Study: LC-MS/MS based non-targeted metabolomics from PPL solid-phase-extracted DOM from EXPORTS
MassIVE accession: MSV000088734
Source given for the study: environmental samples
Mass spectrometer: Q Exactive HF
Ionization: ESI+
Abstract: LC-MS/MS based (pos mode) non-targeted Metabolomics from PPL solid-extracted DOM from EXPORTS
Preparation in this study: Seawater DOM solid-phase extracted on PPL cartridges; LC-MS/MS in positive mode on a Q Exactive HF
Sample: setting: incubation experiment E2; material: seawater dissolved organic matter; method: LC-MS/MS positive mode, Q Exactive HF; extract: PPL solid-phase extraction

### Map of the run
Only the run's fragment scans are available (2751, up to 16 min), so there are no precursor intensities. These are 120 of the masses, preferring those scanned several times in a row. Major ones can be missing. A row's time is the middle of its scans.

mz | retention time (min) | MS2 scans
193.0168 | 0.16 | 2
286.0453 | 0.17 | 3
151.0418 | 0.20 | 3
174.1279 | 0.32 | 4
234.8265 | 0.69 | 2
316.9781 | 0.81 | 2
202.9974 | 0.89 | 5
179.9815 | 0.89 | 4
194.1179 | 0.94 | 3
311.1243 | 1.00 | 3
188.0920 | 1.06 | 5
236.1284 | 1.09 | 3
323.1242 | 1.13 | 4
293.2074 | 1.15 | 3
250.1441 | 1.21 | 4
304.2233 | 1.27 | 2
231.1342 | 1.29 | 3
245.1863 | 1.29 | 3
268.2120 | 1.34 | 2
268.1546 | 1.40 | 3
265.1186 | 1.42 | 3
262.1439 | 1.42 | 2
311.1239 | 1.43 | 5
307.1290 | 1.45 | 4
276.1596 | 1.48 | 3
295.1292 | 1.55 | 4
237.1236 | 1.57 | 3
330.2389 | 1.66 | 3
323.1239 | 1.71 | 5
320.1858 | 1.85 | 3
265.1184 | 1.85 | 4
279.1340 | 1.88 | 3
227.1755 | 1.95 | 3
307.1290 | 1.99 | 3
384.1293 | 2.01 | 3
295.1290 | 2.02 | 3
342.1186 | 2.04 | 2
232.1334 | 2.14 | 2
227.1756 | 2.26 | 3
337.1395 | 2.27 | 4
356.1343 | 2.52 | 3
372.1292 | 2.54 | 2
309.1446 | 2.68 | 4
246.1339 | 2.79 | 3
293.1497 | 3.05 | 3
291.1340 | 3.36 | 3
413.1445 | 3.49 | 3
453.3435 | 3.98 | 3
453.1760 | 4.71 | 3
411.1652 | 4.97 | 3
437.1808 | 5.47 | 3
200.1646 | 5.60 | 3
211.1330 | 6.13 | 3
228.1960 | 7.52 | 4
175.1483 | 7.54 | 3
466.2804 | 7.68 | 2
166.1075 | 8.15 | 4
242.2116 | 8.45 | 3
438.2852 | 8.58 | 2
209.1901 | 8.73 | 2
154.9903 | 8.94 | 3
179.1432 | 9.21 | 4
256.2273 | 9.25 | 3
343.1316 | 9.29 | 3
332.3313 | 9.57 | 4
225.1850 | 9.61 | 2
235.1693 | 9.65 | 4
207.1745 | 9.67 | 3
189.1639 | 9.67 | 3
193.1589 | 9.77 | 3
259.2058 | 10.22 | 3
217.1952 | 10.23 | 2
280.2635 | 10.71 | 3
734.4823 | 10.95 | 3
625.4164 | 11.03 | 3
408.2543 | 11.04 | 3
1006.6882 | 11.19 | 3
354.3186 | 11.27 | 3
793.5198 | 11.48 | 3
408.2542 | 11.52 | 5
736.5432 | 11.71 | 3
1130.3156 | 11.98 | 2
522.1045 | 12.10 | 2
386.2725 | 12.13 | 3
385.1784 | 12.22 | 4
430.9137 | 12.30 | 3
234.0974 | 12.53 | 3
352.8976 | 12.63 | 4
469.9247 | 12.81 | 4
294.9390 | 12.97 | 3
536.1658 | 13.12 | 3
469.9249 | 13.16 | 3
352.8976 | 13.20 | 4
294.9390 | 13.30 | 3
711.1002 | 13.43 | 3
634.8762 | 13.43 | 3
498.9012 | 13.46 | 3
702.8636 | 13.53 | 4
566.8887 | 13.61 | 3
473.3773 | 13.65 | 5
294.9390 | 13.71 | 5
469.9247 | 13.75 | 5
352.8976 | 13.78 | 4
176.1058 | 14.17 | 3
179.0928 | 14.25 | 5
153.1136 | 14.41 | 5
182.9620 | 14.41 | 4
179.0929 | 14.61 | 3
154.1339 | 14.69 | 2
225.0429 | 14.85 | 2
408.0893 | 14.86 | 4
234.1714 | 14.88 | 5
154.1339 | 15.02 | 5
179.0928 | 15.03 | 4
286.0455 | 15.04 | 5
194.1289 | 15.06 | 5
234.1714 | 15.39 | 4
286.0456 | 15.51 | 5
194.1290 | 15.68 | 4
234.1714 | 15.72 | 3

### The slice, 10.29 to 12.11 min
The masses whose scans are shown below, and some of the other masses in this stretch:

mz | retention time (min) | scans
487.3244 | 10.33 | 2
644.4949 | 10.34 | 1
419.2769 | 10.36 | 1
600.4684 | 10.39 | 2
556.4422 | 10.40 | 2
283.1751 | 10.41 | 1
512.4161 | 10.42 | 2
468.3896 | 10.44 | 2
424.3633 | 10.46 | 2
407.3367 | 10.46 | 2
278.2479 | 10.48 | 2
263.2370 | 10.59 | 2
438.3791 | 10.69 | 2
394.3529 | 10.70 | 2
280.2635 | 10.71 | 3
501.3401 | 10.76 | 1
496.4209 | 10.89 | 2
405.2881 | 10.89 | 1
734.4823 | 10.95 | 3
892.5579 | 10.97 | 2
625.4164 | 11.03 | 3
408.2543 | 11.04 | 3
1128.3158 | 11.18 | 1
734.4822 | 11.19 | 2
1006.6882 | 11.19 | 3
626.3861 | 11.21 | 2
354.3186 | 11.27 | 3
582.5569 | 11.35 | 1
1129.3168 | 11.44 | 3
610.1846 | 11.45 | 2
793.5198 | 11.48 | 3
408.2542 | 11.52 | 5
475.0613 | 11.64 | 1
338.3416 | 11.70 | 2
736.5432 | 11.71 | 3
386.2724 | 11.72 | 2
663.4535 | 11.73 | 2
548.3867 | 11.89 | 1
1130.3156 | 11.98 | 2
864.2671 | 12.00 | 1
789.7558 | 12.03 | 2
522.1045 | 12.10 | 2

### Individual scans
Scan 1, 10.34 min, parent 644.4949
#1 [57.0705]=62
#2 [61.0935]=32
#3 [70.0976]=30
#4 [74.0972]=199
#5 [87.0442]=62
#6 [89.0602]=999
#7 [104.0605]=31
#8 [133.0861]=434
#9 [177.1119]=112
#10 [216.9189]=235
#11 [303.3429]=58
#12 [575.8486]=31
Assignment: [M+NH4]+ of C32H66O11; a weak lead is CCCCCCCCCCCCOCCOCCOCCOCCOCCOCCOCCOCCOCCOCCO or something close to it.
Assigned peaks: 177.1119 C8H17O4+; 133.0861 C6H13O3+; 89.0602 C4H9O2+; 87.0442 C4H7O2+; 57.0705 C4H9+

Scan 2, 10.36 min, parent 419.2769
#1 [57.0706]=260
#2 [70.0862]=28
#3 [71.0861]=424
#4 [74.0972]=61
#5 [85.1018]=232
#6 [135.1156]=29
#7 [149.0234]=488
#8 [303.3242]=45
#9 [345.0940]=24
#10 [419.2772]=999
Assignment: Low-mass fragments fit 149.0234 C8H5O3+, 85.1018 C6H13+, 71.0861 C5H11+. Commonly read as 149.0234 (phthalate), though other structures fit.

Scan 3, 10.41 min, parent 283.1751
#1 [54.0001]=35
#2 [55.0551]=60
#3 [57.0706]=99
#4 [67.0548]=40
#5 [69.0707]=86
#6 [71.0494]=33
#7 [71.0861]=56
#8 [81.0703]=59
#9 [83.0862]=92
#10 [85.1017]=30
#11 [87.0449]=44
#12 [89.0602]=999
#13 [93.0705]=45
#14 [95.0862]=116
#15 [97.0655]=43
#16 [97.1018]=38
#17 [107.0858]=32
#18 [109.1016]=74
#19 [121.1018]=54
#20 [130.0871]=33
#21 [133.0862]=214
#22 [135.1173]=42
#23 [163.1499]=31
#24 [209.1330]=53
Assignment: [M+H]+ of C12H26O7; probably Hexaethylene glycol, OCCOCCOCCOCCOCCOCCO or a near isomer.
Assigned peaks: 135.1173 C10H15+; 133.0862 C6H13O3+ loss of C6H14O4; 121.1018 C9H13+; 109.1016 C8H13+; 97.0655 C6H9O+; 95.0862 C7H11+; 93.0705 C7H9+; 89.0602 C4H9O2+ loss of C8H18O5; 87.0449 C4H7O2+; 83.0862 C6H11+; 81.0703 C6H9+; 71.0861 C5H11+; 69.0707 C5H9+; 67.0548 C5H7+; 57.0706 C4H9+; 55.0551 C4H7+
Possible structures for C12H26O7 [M+H]+ (probability): Hexaethylene glycol, OCCOCCOCCOCCOCCOCCO, p=0.44; none of these, p=0.56

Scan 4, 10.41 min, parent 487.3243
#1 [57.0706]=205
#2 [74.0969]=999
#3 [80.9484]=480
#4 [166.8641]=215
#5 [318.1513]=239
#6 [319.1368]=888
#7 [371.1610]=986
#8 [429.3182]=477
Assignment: Composition C24H48NaO8+; not identified further.

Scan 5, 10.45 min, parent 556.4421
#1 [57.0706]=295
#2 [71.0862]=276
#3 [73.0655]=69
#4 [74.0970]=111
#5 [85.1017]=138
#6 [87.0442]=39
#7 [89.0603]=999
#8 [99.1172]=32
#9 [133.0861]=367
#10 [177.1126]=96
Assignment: [M+NH4]+ of C28H58O9; probably Octaethylene glycol monododecyl ether, CCCCCCCCCCCCOCCOCCOCCOCCOCCOCCOCCOCCO or a near isomer. Class: Organooxygen compounds.
Assigned peaks: 177.1126 C8H17O4+; 133.0861 C6H13O3+; 89.0603 C4H9O2+; 85.1017 C6H13+; 73.0655 C4H9O+; 71.0862 C5H11+; 57.0706 C4H9+

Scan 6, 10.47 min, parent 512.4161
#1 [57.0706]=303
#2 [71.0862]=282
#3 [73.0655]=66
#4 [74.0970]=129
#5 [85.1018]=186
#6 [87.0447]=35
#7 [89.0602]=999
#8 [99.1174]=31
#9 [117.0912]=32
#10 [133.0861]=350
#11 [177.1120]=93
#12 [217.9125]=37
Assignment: [M+NH4]+ of C26H54O8; a weak lead is Dodecylheptaglycol, CCCCCCCCCCCCOCCOCCOCCOCCOCCOCCOCCO or something close to it. Class: Organooxygen compounds.
Assigned peaks: 177.1120 C8H17O4+; 133.0861 C6H13O3+; 89.0602 C4H9O2+; 85.1018 C6H13+; 73.0655 C4H9O+; 71.0862 C5H11+; 57.0706 C4H9+

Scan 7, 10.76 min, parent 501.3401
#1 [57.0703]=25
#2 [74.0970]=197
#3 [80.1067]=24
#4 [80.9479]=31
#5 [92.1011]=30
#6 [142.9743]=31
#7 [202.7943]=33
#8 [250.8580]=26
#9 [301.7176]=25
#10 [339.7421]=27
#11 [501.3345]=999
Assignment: Low-mass fragments fit 74.0970 C4H12N+, 57.0703 C4H9+.

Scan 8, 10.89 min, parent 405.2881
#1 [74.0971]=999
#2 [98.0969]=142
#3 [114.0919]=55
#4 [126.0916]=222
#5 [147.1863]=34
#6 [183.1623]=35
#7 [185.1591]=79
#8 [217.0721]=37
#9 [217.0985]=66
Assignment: Low-mass fragments fit 126.0916 C7H12NO+, 114.0919 C6H12NO+, 98.0969 C6H12N+, 74.0971 C4H12N+.

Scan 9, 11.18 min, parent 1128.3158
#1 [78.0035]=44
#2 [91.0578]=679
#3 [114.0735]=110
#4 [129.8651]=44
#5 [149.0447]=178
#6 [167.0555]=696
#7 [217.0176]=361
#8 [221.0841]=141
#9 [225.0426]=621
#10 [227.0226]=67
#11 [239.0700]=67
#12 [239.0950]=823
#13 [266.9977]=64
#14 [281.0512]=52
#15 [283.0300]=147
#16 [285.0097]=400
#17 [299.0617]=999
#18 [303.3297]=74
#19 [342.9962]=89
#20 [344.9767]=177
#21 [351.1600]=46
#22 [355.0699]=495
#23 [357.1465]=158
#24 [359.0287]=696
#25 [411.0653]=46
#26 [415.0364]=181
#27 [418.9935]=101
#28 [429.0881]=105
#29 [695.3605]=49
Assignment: Reads as siloxane background ion.

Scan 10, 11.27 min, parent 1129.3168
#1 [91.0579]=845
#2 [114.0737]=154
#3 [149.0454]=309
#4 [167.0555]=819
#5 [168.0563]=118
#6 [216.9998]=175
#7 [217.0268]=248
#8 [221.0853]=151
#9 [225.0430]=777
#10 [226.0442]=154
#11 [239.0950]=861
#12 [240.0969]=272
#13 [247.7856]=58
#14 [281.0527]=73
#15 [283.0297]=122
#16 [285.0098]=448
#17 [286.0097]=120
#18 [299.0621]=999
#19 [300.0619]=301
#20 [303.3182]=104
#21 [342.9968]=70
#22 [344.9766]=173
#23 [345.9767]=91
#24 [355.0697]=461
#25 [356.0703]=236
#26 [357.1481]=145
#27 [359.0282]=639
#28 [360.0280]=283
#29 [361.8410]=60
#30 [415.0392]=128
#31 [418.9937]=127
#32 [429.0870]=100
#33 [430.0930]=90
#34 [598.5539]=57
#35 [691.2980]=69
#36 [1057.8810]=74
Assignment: Reads as siloxane background ion.

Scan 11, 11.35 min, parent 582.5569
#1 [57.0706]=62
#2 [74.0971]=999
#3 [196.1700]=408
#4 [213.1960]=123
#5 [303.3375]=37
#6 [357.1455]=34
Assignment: Low-mass fragments fit 74.0971 C4H12N+, 57.0706 C4H9+. Ranked ion formulas (unconfirmed): C35H72N3O3+, score 0.27.

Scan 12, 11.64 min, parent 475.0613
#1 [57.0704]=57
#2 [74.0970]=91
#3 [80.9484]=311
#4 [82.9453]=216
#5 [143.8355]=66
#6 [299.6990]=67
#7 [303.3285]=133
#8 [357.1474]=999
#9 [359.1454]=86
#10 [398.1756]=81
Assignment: Low-mass fragments fit 74.0970 C4H12N+, 57.0704 C4H9+.

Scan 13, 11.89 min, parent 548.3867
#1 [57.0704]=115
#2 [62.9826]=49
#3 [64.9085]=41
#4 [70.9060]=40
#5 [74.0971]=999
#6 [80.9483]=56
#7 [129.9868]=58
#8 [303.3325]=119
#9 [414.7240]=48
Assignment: Low-mass fragments fit 74.0971 C4H12N+, 57.0704 C4H9+.

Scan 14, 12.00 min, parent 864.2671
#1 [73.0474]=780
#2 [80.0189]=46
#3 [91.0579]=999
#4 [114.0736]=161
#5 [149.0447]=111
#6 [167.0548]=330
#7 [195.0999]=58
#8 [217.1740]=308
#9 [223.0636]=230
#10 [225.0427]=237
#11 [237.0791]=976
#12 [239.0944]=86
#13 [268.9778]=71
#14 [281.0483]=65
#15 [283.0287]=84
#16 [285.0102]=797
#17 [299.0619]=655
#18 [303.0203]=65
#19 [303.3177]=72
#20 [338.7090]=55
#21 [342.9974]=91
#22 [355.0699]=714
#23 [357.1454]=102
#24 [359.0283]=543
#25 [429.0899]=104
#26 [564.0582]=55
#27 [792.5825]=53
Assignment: Reads as siloxane background ion.

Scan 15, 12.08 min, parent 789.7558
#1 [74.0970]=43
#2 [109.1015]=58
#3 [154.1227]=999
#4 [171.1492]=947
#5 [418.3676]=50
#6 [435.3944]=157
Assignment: Low-mass fragments fit 154.1227 C9H16NO+, 109.1015 C8H13+.

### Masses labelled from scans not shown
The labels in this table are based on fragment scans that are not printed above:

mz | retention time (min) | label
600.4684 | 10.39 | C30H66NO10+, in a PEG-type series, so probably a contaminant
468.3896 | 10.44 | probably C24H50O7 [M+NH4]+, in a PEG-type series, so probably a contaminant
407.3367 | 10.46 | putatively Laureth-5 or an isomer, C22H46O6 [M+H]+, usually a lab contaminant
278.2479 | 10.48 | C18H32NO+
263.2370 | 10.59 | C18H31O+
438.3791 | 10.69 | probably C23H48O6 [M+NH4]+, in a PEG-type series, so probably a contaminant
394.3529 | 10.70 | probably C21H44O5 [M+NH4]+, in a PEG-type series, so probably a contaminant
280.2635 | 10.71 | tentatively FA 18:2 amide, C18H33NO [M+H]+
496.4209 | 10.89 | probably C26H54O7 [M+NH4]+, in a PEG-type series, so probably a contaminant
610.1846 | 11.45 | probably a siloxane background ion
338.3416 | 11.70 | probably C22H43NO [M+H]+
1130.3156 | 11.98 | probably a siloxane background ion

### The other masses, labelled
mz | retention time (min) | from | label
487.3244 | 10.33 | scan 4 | probably C24H48NaO8+
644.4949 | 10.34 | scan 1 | tentatively CCCCCCCCCCCCOCCOCCOCCOCCOCCOCCOCCOCCOCCOCCO or an isomer, C32H66O11 [M+NH4]+, usually a lab contaminant
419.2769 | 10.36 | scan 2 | unknown
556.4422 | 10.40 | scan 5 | likely Octaethylene glycol monododecyl ether or an isomer, C28H58O9 [M+NH4]+, usually a lab contaminant
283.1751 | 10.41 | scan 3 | likely Hexaethylene glycol or an isomer, C12H26O7 [M+H]+, usually a lab contaminant
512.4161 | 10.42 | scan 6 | tentatively Dodecylheptaglycol or an isomer, C26H54O8 [M+NH4]+, usually a lab contaminant
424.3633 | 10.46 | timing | probably [M+NH4]+ of the molecule that gives 407.3367 (putatively Laureth-5 or an isomer), usually a lab contaminant
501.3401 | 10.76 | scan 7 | unknown
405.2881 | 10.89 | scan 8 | unknown
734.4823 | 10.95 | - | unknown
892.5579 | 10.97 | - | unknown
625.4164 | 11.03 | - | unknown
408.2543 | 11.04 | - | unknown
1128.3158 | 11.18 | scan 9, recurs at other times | probably a siloxane background ion (perhaps background, or a peak's tail)
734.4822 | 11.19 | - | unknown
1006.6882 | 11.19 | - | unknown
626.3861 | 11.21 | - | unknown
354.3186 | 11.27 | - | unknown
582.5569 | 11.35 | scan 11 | unknown
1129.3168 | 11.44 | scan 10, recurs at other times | probably a siloxane background ion (perhaps background, or a peak's tail)
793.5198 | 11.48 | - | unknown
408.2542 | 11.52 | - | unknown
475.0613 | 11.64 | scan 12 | unknown
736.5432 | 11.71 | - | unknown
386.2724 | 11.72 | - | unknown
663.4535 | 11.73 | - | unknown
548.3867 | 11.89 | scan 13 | unknown
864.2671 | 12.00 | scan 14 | probably a siloxane background ion
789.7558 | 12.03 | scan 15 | unknown
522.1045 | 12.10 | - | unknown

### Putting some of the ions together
- At 10.46 min, 2 masses probably come from one molecule, putatively Laureth-5 or an isomer (C22H46O6), usually a lab contaminant: 407.3367 [M+H]+ and 424.3633 [M+NH4]+.